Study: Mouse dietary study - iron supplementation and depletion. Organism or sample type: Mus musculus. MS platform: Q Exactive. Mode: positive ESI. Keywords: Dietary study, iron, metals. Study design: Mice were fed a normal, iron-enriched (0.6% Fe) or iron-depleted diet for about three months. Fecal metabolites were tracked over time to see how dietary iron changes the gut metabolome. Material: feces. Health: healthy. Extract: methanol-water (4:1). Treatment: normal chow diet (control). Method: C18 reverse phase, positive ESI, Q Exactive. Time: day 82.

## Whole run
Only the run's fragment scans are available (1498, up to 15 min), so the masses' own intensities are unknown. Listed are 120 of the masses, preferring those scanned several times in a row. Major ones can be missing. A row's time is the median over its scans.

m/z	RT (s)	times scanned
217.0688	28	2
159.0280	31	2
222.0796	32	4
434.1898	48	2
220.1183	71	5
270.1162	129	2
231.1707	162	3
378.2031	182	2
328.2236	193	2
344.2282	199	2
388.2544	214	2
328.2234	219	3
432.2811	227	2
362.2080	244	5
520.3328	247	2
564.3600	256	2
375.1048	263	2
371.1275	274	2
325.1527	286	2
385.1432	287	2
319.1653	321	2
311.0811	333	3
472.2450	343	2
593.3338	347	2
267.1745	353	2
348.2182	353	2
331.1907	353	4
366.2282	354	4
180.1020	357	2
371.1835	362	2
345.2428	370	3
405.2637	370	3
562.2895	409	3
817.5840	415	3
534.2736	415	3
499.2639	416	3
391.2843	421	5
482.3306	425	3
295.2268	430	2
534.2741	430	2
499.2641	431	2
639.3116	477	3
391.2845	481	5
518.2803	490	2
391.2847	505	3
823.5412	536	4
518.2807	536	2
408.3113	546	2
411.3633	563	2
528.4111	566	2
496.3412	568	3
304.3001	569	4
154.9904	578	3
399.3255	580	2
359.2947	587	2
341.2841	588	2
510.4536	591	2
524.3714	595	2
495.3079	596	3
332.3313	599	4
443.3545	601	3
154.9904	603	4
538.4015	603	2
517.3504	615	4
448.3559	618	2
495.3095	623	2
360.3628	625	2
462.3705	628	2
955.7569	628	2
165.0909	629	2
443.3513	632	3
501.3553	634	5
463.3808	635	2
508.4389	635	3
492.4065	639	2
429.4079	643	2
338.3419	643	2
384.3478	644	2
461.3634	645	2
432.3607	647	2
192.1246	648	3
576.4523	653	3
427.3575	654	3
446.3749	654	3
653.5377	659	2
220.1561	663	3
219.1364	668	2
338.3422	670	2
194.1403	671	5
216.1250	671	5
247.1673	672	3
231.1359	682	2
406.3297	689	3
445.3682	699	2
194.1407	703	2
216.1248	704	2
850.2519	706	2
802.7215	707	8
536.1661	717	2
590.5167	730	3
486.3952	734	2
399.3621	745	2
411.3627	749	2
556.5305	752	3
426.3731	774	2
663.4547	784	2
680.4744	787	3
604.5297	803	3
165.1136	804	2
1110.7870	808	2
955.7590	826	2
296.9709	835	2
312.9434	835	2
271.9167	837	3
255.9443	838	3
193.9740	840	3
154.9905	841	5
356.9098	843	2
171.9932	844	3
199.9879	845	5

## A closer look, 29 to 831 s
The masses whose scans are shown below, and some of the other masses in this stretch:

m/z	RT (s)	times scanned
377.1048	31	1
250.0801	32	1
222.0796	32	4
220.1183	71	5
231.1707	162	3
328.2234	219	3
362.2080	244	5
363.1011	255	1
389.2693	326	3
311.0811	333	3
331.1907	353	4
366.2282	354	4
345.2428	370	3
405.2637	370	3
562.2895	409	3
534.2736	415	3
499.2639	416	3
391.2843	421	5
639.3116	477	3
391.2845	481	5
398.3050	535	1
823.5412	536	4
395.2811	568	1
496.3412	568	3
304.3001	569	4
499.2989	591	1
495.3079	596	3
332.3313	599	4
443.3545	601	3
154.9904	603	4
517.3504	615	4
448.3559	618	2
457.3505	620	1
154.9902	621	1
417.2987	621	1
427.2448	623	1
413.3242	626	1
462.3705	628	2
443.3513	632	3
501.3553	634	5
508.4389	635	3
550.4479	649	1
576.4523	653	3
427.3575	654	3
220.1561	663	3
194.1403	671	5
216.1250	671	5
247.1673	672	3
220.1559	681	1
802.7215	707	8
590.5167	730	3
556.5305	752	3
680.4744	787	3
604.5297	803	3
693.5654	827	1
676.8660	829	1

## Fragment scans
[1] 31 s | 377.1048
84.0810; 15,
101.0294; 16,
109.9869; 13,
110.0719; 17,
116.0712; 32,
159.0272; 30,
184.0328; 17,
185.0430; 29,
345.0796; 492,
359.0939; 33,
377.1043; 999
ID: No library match. Formula: undetermined. Losses from the precursor: CH4O to 345.0796. Small ions: 116.0712 C5H10NO2+.

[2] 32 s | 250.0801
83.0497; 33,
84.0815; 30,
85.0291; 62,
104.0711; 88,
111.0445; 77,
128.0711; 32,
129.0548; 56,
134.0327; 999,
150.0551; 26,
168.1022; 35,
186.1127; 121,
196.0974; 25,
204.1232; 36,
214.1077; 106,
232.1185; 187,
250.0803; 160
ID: [M+Na]+ of C9H13N3O4; a weak lead is Deoxycytidine, N=c1ccn(C2CC(O)C(CO)O2)c(O)n1 or something close to it.
Chance of each structure for C9H13N3O4 [M+Na]+:
Deoxycytidine, N=c1ccn(C2CC(O)C(CO)O2)c(O)n1 48%
Pentopyranine-C, N=c1ccn(C2OCC(O)CC2O)c(O)n1 4%
CC1OC(n2ccc(N)nc2=O)C(O)C1O 4%
other 44%
Peaks:
85.0291 = C4H5O2+
104.0711 = C4H10NO2+
111.0445 = C6H7O2+
129.0548 = C6H9O3+
134.0327 = C4H5N3NaO+
250.0803 = precursor

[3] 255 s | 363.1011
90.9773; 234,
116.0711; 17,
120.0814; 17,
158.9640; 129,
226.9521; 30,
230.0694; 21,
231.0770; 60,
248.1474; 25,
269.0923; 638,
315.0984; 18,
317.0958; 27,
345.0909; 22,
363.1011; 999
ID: Best ion formula, uncertain: C17H19N2O5S+.
Peaks:
231.0770 = C12H11N2O3+
269.0923 = C15H13N2O3+ (C2H6O2S lost)
317.0958 = C16H17N2O3S+ (CH2O2 lost)
363.1011 = precursor

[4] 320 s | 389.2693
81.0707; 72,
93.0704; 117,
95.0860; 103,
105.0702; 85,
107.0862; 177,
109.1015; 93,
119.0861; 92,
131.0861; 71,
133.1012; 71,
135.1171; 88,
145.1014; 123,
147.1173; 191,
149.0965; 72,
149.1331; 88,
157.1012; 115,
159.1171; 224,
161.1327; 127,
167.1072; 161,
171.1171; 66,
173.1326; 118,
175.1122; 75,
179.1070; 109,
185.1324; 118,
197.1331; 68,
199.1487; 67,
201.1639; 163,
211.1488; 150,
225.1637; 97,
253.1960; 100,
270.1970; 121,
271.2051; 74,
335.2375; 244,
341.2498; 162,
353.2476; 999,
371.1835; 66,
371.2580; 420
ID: Ion C24H37O4+, likely [M+H-2H2O]+ of C24H40O6; structure open.
Chance of each structure:
3beta,7alpha,12alpha-Trihydroxychol-5-en-24-oic Acid, CC(CCC(=O)O)C1CCC2C3C(O)C=C4CC(O)CCC4(C)C3CC(O)C12C as [M+H-H2O]+ 11%
CC(CCC(=O)O)C1CCC2C3C(O)C(O)C4CC(O)CCC4(C)C3CC(O)C12C as [M+H-2H2O]+ 5%
CC(CCC(=O)O)C1CCC2C3C(=O)C(O)C4CC(O)CCC4(C)C3CCC12C as [M+H-H2O]+ 4%
other 80%
Peaks:
81.0707 = C6H9+
93.0704 = C7H9+
95.0860 = C7H11+
105.0702 = C8H9+
107.0862 = C8H11+
109.1015 = C8H13+
119.0861 = C9H11+
131.0861 = C10H11+
133.1012 = C10H13+
135.1171 = C10H15+
145.1014 = C11H13+
147.1173 = C11H15+
149.0965 = C10H13O+
149.1331 = C11H17+
157.1012 = C12H13+
159.1171 = C12H15+
161.1327 = C12H17+
167.1072 = C10H15O2+
171.1171 = C13H15+
173.1326 = C13H17+
175.1122 = C12H15O+
179.1070 = C11H15O2+
185.1324 = C14H17+
197.1331 = C15H17+
199.1487 = C15H19+
201.1639 = C15H21+
211.1488 = C16H19+
225.1637 = C17H21+
253.1960 = C19H25+
335.2375 = C24H31O+ (3 H2O lost)
341.2498 = C23H33O2+ (CH4O2 lost)
353.2476 = C24H33O2+ (2 H2O lost)
371.2580 = C24H35O3+ (H2O lost)

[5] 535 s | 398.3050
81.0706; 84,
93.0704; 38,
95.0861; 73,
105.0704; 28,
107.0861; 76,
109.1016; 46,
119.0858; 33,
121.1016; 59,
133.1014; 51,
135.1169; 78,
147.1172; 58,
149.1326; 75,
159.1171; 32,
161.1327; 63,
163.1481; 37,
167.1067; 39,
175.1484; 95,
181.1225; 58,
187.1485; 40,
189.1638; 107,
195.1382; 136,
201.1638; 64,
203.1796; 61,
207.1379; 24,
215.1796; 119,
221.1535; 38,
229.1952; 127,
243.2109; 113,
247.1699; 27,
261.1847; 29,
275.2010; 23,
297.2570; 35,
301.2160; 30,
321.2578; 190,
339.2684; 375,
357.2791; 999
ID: Best ion formula, uncertain: C26H40NO2+.
Chance of each structure for C26H43NO4 [M+H-2H2O]+:
CC(=O)NC1CC2CC(O)CCC2(C)C2CCC3(C)C(C(C)CCC(=O)O)CCC3C12 10%
CC(=O)NC1CCC2(C)C(C1)CC(O)C1C2CCC2(C)C(C(C)CCC(=O)O)CCC12 (in silico) 7%
other 83%
Peaks:
81.0706 = C6H9+
95.0861 = C7H11+
107.0861 = C8H11+
109.1016 = C8H13+
121.1016 = C9H13+
133.1014 = C10H13+
135.1169 = C10H15+
147.1172 = C11H15+
149.1326 = C11H17+
161.1327 = C12H17+
175.1484 = C13H19+
181.1225 = C11H17O2+
189.1638 = C14H21+
195.1382 = C12H19O2+
201.1638 = C15H21+
203.1796 = C15H23+
215.1796 = C16H23+
229.1952 = C17H25+
243.2109 = C18H27+
321.2578 = C24H33+ (C2H7NO2 lost)
339.2684 = C24H35O+ (C2H5NO lost)
357.2791 = C24H37O2+ (C2H3N lost)

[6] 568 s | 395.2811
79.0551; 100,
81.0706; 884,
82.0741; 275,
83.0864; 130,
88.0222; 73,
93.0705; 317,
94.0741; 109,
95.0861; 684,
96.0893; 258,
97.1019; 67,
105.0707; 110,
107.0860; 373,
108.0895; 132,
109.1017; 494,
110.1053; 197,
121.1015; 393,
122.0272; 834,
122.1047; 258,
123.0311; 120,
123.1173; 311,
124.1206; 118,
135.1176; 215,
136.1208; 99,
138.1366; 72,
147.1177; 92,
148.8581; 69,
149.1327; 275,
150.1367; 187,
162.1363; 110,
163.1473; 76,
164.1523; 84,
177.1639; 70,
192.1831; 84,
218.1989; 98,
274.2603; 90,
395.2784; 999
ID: Ion C23H40NO2S+, likely [M+H]+ of C23H39NO2S; structure open. What was isolated is the M+1 isotope of that ion.

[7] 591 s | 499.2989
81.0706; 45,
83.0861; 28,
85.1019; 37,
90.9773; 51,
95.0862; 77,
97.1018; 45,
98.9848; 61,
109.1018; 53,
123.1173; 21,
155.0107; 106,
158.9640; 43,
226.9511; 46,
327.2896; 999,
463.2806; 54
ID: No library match. Formula: undetermined. Small ions: 109.1018 C8H13+, 95.0862 C7H11+.

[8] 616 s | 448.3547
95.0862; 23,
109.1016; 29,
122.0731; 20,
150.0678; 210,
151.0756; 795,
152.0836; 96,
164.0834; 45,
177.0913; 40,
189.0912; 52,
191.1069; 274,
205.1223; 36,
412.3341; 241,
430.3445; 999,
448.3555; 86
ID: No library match. Tentative formulas, best first: C26H46N3O3+, score 0.83. Top candidate: [M+H]+ of C26H45N3O3. Under C26H46N3O3+: assigned ions: 430.3445 C26H44N3O2+, 412.3341 C26H42N3O+, 191.1069 C12H15O2+, 189.0912 C12H13O2+, 177.0913 C11H13O2+, 151.0756 C9H11O2+. Losses from the precursor: H2O to 430.3445, 2 H2O to 412.3341.

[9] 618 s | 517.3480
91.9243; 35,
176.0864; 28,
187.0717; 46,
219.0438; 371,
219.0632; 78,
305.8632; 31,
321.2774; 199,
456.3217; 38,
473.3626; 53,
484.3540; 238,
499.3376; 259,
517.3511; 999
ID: Best ion formula, uncertain: C29H50NaO6+. This scan alone may not settle the call.

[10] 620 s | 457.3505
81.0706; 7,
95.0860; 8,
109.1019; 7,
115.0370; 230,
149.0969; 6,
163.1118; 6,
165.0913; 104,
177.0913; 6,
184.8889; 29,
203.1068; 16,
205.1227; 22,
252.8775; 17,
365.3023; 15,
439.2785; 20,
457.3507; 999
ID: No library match. Tentative formulas, best first: C24H50NaO6+, score 0.16.

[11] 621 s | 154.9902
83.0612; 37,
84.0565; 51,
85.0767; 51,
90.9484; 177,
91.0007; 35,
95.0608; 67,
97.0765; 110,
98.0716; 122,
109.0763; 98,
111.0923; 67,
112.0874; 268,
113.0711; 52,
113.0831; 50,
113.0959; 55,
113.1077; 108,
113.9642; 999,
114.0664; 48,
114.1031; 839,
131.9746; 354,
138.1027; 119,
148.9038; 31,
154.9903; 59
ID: Reads as iron adduct ion (FeC4H7N2O+). This scan alone may not settle the call.

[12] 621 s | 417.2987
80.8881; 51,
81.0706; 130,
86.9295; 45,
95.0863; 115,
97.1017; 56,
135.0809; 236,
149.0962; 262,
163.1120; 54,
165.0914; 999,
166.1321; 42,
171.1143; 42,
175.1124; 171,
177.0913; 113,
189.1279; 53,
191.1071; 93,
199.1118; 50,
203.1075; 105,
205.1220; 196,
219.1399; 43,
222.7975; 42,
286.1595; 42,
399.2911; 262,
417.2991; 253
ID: Ion C26H41O4+, likely [M+H]+ of C26H40O4; structure open.
Chance of each structure for C26H40O4 [M+H]+:
CC(=CCCCCC(C)C(=O)O)CCCC1(C)CCc2c(C)c(O)c(C)c(C)c2O1 8%
CC(=CCCC(C)CCCC1(C)CCc2c(C)c(O)c(C)c(C)c2O1)CCC(=O)O (in silico) 5%
other 87%
Peaks:
81.0706 = C6H9+
95.0863 = C7H11+
97.1017 = C7H13+
135.0809 = C9H11O+
149.0962 = C10H13O+
163.1120 = C11H15O+
165.0914 = C10H13O2+
175.1124 = C12H15O+
177.0913 = C11H13O2+
189.1279 = C13H17O+
191.1071 = C12H15O2+
199.1118 = C14H15O+
203.1075 = C13H15O2+
205.1220 = C13H17O2+
399.2911 = C26H39O3+ (H2O lost)
417.2991 = precursor

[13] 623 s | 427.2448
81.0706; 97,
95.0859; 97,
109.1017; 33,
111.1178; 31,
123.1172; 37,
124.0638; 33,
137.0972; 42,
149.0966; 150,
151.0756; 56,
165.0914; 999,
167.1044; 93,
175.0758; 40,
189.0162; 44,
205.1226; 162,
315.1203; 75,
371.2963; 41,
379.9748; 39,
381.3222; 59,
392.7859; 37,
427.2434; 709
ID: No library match. Tentative formulas, best first: C21H35N2O7+, score 0.32. Small ions: 149.0966 C10H13O+, 95.0859 C7H11+, 81.0706 C6H9+.

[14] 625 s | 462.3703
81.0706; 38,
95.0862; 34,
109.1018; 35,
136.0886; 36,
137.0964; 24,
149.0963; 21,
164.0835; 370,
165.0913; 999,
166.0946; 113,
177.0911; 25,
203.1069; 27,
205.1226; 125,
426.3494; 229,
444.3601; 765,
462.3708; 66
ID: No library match. Tentative formulas, best first: C25H53NO4P+, score 0.74; C27H48N3O3+, score 0.24. Top candidate: [M+H]+ of C25H52NO4P. Losses from the precursor: H2O to 444.3601, 2 H2O to 426.3494.

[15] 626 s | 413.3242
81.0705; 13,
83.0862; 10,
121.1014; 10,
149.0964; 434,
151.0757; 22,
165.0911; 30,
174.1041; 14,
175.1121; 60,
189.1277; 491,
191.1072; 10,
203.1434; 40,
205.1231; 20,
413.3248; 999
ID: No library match. Formula: undetermined. Small ions: 149.0964 C10H13O+.

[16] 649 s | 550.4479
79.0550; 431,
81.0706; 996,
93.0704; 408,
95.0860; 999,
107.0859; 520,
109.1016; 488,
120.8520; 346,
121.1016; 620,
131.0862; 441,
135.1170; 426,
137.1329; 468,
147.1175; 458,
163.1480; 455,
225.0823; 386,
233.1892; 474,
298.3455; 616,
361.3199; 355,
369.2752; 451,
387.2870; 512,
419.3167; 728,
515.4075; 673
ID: Best ion formula, uncertain: C33H60NO5+.
Peaks:
79.0550 = C6H7+
81.0706 = C6H9+
93.0704 = C7H9+
95.0860 = C7H11+
107.0859 = C8H11+
109.1016 = C8H13+
121.1016 = C9H13+
131.0862 = C10H11+
135.1170 = C10H15+
137.1329 = C10H17+
147.1175 = C11H15+
163.1480 = C12H19+
419.3167 = C26H43O4+

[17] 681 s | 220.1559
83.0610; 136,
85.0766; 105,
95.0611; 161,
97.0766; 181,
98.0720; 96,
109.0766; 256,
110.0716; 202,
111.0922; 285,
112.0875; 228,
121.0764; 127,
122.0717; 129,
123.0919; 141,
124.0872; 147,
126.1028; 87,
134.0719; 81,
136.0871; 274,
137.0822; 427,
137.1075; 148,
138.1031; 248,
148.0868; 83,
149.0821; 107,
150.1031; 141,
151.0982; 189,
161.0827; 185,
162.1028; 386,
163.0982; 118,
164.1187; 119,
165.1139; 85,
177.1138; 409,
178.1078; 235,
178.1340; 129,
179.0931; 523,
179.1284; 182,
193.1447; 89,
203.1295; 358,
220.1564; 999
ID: Best ion formula, uncertain: C11H18N5+.
Peaks:
83.0610 = C4H7N2+
85.0766 = C4H9N2+
95.0611 = C5H7N2+
97.0766 = C5H9N2+
98.0720 = C4H8N3+
109.0766 = C6H9N2+
110.0716 = C5H8N3+
111.0922 = C6H11N2+
112.0875 = C5H10N3+
121.0764 = C7H9N2+ (C4H9N3 lost)
122.0717 = C6H8N3+ (C5H10N2 lost)
123.0919 = C7H11N2+ (C4H7N3 lost)
124.0872 = C6H10N3+ (C5H8N2 lost)
126.1028 = C6H12N3+ (C5H6N2 lost)
134.0719 = C7H8N3+ (C4H10N2 lost)
136.0871 = C7H10N3+ (C4H8N2 lost)
137.0822 = C6H9N4+ (C5H9N lost)
137.1075 = C8H13N2+ (C3H5N3 lost)
138.1031 = C7H12N3+ (C4H6N2 lost)
148.0868 = C8H10N3+ (C3H8N2 lost)
149.0821 = C7H9N4+ (C4H9N lost)
150.1031 = C8H12N3+ (C3H6N2 lost)
151.0982 = C7H11N4+ (C4H7N lost)
161.0827 = C8H9N4+ (C3H9N lost)
162.1028 = C9H12N3+ (C2H6N2 lost)
163.0982 = C8H11N4+ (C3H7N lost)
164.1187 = C9H14N3+ (C2H4N2 lost)
165.1139 = C8H13N4+ (C3H5N lost)
178.1340 = C10H16N3+ (CH2N2 lost)
193.1447 = C10H17N4+ (HCN lost)
203.1295 = C11H15N4+ (NH3 lost)
220.1564 = precursor

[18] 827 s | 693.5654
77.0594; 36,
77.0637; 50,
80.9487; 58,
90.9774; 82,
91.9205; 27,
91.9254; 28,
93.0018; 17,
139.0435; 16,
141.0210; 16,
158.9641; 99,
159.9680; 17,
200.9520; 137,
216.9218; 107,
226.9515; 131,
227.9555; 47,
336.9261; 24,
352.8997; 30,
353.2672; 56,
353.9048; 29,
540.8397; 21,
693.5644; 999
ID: Likely inorganic or metal-containing ion.

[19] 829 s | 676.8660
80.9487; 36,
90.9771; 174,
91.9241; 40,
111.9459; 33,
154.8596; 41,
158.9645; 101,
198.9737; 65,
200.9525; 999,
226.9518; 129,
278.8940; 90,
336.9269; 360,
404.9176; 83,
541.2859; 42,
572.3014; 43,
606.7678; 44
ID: Likely inorganic or metal-containing ion.

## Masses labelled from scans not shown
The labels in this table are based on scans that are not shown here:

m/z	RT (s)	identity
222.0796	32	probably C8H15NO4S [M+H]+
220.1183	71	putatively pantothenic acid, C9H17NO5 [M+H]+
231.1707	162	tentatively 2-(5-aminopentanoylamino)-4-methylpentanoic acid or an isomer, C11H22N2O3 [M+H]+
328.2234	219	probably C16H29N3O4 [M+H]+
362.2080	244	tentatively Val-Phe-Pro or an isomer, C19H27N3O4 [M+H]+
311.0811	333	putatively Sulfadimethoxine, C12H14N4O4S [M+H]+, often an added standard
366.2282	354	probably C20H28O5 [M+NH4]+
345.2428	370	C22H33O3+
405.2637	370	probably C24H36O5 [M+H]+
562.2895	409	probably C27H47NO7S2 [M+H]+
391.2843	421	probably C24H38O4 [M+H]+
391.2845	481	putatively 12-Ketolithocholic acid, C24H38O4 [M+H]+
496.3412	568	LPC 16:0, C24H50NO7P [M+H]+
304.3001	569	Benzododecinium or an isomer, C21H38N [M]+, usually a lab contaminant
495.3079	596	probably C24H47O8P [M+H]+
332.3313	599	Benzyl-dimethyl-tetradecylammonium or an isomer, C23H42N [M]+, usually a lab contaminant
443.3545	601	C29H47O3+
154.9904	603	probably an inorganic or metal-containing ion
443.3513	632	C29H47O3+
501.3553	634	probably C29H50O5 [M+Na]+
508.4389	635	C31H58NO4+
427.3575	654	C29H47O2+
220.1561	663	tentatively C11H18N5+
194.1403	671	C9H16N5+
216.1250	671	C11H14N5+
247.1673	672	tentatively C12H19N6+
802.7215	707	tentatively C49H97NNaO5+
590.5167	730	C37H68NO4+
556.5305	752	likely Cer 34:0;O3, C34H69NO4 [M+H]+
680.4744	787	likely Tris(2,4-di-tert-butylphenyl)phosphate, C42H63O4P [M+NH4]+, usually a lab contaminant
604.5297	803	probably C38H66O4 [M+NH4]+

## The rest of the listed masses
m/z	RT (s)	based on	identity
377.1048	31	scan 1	no label
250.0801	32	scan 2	tentatively Deoxycytidine or an isomer, C9H13N3O4 [M+Na]+
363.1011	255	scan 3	tentatively C17H19N2O5S+
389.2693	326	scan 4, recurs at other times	probably C24H40O6 [M+H-2H2O]+ (perhaps background, or a peak's tail)
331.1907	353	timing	probably [M+H-H2O]+ of the molecule that gives 366.2282 (C20H28O5)
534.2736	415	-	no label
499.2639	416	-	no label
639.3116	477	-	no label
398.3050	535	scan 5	tentatively C26H40NO2+
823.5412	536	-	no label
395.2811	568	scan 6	perhaps an isotope peak of C23H40NO2S+
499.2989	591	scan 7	no label
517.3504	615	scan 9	tentatively C29H50NaO6+
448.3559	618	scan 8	no label
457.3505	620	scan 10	no label
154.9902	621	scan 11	probably an iron adduct ion
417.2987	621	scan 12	probably C26H40O4 [M+H]+
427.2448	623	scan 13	no label
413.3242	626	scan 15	no label
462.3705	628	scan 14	no label
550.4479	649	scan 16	tentatively C33H60NO5+
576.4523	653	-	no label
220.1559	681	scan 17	tentatively C11H18N5+
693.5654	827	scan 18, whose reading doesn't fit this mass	no label
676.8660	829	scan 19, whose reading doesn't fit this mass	no label

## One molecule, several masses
- At 354 s, 2 masses probably come from one molecule, C20H28O5: 366.2282 [M+NH4]+ and 331.1907 [M+H-H2O]+.